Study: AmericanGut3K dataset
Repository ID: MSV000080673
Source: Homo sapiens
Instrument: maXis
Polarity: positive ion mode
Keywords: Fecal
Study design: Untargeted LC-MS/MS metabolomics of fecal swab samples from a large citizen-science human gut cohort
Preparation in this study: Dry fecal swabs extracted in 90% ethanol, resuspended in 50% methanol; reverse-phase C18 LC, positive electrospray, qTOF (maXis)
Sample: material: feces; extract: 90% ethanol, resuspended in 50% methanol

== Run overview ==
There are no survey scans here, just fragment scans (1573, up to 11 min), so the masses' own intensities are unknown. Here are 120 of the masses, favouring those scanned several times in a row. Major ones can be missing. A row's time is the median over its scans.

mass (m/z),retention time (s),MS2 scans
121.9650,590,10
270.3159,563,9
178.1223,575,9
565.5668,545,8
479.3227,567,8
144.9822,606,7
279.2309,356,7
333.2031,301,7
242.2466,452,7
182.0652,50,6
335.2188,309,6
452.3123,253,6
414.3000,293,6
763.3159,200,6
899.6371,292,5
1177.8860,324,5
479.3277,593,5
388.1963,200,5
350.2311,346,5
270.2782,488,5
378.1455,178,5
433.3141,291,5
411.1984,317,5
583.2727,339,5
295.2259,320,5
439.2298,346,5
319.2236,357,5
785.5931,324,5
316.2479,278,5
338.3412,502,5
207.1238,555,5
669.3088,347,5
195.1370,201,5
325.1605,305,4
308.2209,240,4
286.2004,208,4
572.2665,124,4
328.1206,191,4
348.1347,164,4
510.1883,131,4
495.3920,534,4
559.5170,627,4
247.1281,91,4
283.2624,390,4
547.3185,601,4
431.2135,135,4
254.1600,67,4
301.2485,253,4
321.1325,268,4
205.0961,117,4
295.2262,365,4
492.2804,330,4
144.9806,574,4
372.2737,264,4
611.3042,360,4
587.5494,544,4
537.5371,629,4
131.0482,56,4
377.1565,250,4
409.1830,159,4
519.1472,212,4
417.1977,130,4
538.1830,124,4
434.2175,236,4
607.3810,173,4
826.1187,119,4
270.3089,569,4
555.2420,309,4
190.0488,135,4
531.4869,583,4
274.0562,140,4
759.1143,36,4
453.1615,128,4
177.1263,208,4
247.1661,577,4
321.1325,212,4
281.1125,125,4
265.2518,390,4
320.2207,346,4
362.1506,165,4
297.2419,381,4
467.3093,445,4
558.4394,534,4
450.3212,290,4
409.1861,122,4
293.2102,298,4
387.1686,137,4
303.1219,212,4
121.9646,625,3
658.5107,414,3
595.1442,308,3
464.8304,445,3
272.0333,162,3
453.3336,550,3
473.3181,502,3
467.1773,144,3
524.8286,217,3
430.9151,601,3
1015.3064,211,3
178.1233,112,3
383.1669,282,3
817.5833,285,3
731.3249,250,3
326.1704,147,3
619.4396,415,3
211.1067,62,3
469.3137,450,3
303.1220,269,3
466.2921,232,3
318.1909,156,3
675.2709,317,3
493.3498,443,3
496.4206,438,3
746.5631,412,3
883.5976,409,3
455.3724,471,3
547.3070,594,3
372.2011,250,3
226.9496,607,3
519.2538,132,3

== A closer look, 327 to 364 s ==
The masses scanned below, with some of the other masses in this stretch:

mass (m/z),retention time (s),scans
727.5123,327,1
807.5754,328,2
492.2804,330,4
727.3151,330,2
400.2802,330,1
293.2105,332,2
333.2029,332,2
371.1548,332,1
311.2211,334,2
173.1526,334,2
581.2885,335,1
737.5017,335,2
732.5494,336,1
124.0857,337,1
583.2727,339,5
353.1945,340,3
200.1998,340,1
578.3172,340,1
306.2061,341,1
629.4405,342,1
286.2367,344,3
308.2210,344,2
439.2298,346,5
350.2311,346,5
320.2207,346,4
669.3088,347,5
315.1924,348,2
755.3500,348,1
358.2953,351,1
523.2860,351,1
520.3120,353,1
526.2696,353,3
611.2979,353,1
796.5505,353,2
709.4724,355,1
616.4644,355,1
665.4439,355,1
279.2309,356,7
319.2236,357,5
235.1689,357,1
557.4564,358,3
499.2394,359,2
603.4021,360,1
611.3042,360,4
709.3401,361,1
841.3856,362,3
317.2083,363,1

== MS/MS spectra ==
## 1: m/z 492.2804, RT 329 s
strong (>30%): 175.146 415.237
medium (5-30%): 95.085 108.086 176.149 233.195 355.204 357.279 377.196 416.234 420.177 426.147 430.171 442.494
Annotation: Composition C23H42NO10+; not identified further. A better scan would help confirm this.
Fragment ions: 95.085 C7H11+ | 175.146 C13H19+ | 377.196 C21H29O6+

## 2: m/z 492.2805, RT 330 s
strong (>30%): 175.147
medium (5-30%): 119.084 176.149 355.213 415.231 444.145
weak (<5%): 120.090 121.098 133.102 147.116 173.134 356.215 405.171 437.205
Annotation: Likely formula C23H38O10 ([M+NH4]+, ion C23H42NO10+). A better scan would help confirm this.
Fragment ions: 147.116 C11H15+ | 175.147 C13H19+ | 415.231 C21H35O8+ (C2H7NO2 lost)

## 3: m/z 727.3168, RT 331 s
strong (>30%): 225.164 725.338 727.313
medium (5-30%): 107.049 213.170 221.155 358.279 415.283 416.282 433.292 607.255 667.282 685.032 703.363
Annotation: Low-mass fragments fit 107.049 C7H7O+. No formula scored well. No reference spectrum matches.

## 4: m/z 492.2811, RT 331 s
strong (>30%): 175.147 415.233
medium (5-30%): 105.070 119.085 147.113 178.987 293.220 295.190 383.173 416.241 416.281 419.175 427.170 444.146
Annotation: Composition C23H42NO10+; not identified further. A better scan would help confirm this.

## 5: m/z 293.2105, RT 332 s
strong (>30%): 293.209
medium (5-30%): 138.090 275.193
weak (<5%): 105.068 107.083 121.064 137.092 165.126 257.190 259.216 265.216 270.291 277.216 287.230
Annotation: Best ion formula, uncertain: C18H29O3+.

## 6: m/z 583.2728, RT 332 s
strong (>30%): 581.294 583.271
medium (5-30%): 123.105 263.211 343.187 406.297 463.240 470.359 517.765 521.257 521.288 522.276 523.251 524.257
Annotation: Best ion formula, uncertain: C27H44NaO12+. A better scan would help confirm this.

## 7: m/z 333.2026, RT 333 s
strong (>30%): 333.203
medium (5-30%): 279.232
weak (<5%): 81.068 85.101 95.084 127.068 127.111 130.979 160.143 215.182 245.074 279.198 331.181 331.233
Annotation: Best ion formula, uncertain: C18H30NaO4+. A better scan would help confirm this.

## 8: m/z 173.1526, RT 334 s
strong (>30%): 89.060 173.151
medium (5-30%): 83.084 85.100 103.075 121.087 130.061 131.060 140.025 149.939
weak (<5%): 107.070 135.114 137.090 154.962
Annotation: Low-mass fragments fit 103.075 C5H11O2+, 89.060 C4H9O2+, 85.100 C6H13+. Commonly read as 89.060 (polyethylene glycol unit), though other structures fit. No formula scored well. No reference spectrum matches.

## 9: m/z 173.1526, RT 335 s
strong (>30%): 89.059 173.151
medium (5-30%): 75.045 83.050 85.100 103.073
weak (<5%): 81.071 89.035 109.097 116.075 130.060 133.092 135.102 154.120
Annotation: Likely formula C10H20O2 ([M+H]+, ion C10H21O2+).
Fragment ions: 85.100 C6H13+ (C4H8O2 lost) | 173.151 C10H21O2+ precursor
Structure candidates for C10H20O2 [M+H]+, most likely first: Capric acid, CCCCCCCCCC(=O)O (0.33) | something else (0.67)

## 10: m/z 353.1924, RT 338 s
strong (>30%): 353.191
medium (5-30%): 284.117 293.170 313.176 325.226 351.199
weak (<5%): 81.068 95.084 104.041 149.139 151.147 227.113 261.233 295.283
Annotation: Best ion formula, uncertain: C17H30NaO6+.

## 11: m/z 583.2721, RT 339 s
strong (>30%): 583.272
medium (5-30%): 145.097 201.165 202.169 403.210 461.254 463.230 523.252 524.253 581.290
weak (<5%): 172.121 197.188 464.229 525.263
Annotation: Best ion formula, uncertain: C27H44NaO12+. A better scan would help confirm this.

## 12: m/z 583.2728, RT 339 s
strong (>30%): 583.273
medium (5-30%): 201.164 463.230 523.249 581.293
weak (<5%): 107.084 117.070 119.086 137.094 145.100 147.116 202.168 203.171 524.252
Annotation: Best ion formula, uncertain: C27H44NaO12+. A better scan would help confirm this.

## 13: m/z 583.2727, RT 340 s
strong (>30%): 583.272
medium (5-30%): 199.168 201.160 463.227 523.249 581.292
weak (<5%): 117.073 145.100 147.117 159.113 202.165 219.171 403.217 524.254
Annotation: Likely formula C27H44O12 ([M+Na]+, ion C27H44NaO12+).
Fragment ions: 145.100 C11H13+ | 199.168 C12H23O2+ | 219.171 C13H24NaO+ | 403.217 C16H35O11+ | 523.249 C25H40NaO10+ (C2H4O2 lost) | 583.272 C27H44NaO12+ precursor

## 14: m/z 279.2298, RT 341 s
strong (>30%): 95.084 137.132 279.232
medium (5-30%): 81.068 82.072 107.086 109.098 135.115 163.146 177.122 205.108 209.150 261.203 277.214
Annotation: Composition C18H31O2+; not identified further. A better scan would help confirm this.

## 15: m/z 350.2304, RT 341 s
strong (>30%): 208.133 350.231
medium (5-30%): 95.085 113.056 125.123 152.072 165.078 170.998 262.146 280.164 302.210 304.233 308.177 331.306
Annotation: Best ion formula, uncertain: C20H32NO4+. A better scan would help confirm this.

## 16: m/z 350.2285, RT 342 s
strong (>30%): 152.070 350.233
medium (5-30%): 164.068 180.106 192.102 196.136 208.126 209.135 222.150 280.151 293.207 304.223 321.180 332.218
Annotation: Neutral losses: H2O to 332.218, CH2O2 to 304.223. No formula scored well. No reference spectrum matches.

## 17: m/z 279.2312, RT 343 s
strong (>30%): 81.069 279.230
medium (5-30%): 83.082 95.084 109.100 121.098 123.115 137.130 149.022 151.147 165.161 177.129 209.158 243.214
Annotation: Composition C18H31O2+; not identified further. A better scan would help confirm this.
Fragment ions: 81.069 C6H9+ | 109.100 C8H13+ | 123.115 C9H15+ | 151.147 C11H19+ | 279.230 C18H31O2+ precursor

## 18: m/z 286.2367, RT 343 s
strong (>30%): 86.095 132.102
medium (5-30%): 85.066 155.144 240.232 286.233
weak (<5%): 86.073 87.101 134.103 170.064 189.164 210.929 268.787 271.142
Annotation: Likely formula C16H31NO3 ([M+H]+, ion C16H32NO3+). A better scan would help confirm this.
Fragment ions: 86.095 C5H12N+ | 132.102 C6H14NO2+ | 286.233 C16H32NO3+ precursor

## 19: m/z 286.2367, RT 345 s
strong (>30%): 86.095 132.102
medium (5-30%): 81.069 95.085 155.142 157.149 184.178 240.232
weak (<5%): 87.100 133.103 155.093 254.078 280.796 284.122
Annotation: [M+H]+ of C16H31NO3; a weak lead is 2-(decanoylamino)hexanoic acid, CCCCCCCCCC(=O)NC(CCCC)C(=O)O or something close to it. Likely class: Carboxylic acids and derivatives.
Fragment ions: 81.069 C6H9+ | 86.095 C5H12N+ | 95.085 C7H11+ | 132.102 C6H14NO2+ | 155.142 C10H19O+ | 240.232 C15H30NO+ (CH2O2 lost)

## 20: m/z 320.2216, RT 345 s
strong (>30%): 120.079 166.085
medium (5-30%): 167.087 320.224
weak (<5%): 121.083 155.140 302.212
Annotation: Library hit: Phe-C10:0; C19H29NO3; [M+H]+; CCCCCCCCCC(=O)NC(Cc1ccccc1)C(=O)O.
Fragment ions: 120.079 C8H10N+ phenylalanine immonium | 166.085 C9H12NO2+ (*NC(Cc1ccccc1)C(=O)O)

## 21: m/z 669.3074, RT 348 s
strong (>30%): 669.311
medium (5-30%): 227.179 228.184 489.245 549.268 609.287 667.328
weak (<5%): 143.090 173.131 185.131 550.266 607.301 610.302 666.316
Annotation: Neutral losses: C2H4O2 to 609.287, C6H12O6 to 489.245. Low-mass fragments fit 173.131 C13H17+. No formula scored well. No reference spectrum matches.

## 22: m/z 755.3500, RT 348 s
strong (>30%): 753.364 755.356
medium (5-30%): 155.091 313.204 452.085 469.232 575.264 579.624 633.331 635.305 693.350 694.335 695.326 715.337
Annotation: Neutral losses: C2H4O2 to 695.326. Low-mass fragments fit 155.091 C6H11N4O+. No formula scored well. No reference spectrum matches.

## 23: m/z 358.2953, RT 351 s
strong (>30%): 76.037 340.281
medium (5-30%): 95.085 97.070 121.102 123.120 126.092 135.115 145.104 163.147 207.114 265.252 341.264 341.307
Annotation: Composition C20H40NO4+; not identified further.

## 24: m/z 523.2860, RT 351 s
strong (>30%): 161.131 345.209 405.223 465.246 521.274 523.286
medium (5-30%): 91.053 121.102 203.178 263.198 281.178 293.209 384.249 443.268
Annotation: Best ion formula, uncertain: C26H44NaO9+. A better scan would help confirm this.

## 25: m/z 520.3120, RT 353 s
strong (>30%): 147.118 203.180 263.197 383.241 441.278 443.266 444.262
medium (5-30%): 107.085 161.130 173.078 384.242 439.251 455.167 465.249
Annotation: Best ion formula, uncertain: C25H46NO10+. A better scan would help confirm this.

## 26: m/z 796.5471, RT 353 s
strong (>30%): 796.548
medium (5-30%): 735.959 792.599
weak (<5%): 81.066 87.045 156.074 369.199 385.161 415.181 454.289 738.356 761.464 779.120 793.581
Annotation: Best ion formula, uncertain: C42H80NNaO9P+. This ion alone may not settle the call.

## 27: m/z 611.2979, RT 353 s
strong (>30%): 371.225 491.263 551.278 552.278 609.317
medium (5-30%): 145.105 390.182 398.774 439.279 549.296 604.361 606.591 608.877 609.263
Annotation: Neutral losses: C2H4O2 to 551.278. No formula scored well. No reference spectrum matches.

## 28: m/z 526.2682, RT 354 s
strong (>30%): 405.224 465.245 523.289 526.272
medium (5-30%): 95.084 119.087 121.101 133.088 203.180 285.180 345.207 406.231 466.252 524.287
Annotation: Low-mass fragments fit 121.101 C9H13+, 95.084 C7H11+. No formula scored well. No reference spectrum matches.

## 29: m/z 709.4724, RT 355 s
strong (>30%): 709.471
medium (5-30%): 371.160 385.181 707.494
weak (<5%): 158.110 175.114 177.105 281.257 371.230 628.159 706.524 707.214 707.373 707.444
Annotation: Best ion formula, uncertain: C34H70NaO13+. This ion alone may not settle the call.

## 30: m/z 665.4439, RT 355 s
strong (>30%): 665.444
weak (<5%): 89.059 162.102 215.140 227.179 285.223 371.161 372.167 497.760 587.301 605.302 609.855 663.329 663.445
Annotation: Best ion formula, uncertain: C32H66NaO12+. This ion alone may not settle the call.

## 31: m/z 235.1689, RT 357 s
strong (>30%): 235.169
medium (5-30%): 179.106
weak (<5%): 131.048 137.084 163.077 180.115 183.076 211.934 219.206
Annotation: Best ion formula, uncertain: C15H23O2+.

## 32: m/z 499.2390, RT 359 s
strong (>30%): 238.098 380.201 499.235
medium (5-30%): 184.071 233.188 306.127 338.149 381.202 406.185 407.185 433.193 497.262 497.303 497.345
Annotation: Likely formula C31H31FN2O3 ([M+H]+, ion C31H32FN2O3+). A better scan would help confirm this.
Fragment ions: 233.188 C16H25O+ | 380.201 C24H27FNO2+ | 499.235 C31H32FN2O3+ precursor
Structure candidates for C31H31FN2O3 [M+H]+, most likely first: CC(C)c1c(C(=O)Nc2ccccc2)c(-c2ccccc2)c(-c2ccc(F)cc2)n1CCC1OCCO1 (0.28) | CC(C)c1c(C(=O)Nc2ccccc2)c(-c2ccccc2)c(-c2ccc(F)cc2)n1CCCCC(=O)O (0.12) | Cc1c(C(=O)Nc2ccccc2)c(-c2ccccc2)c(-c2ccc(F)cc2)n1CCC1CC(O)CCO1 (0.08) | Cc1c(C(=O)Nc2ccccc2)c(-c2ccccc2)c(-c2ccc(F)cc2)n1CCC1CCCC(O)O1 (0.03) | CCOC(=O)CCn1c(-c2ccc(F)cc2)c(-c2ccccc2)c(C(=O)Nc2ccccc2)c1C(C)C (0.03) | something else (0.46)

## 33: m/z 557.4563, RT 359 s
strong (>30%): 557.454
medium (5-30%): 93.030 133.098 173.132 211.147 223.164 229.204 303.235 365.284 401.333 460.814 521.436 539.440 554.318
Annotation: Best ion formula, uncertain: C36H61O4+.

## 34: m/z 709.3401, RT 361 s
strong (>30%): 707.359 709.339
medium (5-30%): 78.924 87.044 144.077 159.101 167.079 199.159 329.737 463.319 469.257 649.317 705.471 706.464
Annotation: Best ion formula, uncertain: C34H54NaO14+. A better scan would help confirm this.

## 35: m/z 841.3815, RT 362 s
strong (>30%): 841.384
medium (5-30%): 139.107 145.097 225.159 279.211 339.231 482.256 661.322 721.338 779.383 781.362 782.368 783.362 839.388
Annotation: Best ion formula, uncertain: C41H54N8NaO10+. A better scan would help confirm this.
Fragment ions: 145.097 C6H13N2O2+ | 279.211 C10H27N6O3+ | 339.231 C23H31O2+ | 779.383 C40H52N8NaO7+ (CH2O3 lost) | 783.362 C40H52N6NaO9+ (CH2N2O lost) | 841.384 C41H54N8NaO10+ precursor

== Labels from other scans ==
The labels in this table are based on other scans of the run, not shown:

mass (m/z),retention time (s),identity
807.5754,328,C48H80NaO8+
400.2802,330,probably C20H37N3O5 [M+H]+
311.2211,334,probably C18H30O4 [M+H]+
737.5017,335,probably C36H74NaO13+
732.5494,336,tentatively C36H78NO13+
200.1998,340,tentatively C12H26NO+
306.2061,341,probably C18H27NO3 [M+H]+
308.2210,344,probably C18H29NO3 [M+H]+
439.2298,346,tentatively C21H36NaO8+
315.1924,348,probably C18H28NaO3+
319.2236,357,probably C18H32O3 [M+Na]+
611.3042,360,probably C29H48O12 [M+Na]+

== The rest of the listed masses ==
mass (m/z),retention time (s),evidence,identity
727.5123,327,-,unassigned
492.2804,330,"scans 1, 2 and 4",probably C23H38O10 [M+NH4]+
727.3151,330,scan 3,unassigned
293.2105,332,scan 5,tentatively C18H29O3+
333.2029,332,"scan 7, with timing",probably [M+Na]+ of the molecule that gives 311.2211 (C18H30O4)
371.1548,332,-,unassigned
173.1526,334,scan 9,probably C10H20O2 [M+H]+
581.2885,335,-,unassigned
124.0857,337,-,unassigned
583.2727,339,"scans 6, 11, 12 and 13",probably C27H44O12 [M+Na]+
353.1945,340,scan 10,tentatively C17H30NaO6+
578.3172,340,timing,probably [M+NH4]+ of the molecule that gives 583.2727 (C27H44O12)
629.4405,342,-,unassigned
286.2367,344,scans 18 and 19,"tentatively 2-(decanoylamino)hexanoic acid or an isomer, C16H31NO3 [M+H]+"
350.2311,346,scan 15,tentatively C20H32NO4+
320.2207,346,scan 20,"putatively Phe-C10:0, C19H29NO3 [M+H]+"
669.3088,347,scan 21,unassigned
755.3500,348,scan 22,unassigned
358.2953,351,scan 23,probably C20H40NO4+
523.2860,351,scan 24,tentatively C26H44NaO9+
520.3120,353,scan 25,tentatively C25H46NO10+
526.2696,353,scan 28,unassigned
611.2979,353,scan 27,unassigned
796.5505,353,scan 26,tentatively C42H80NNaO9P+
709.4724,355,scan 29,tentatively C34H70NaO13+
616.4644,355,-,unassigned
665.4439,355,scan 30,tentatively C32H66NaO12+
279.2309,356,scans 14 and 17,probably C18H31O2+
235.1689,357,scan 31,tentatively C15H23O2+
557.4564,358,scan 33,tentatively C36H61O4+
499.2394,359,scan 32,probably C31H31FN2O3 [M+H]+
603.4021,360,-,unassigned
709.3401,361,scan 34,tentatively C34H54NaO14+
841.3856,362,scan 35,tentatively C41H54N8NaO10+
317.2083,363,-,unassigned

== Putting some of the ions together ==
- At 334 s, 2 masses probably come from one molecule, C18H30O4: 311.2211 [M+H]+ and 333.2029 [M+Na]+.
- At 339 s, 2 masses probably come from one molecule, C27H44O12: 583.2727 [M+Na]+ and 578.3172 [M+NH4]+.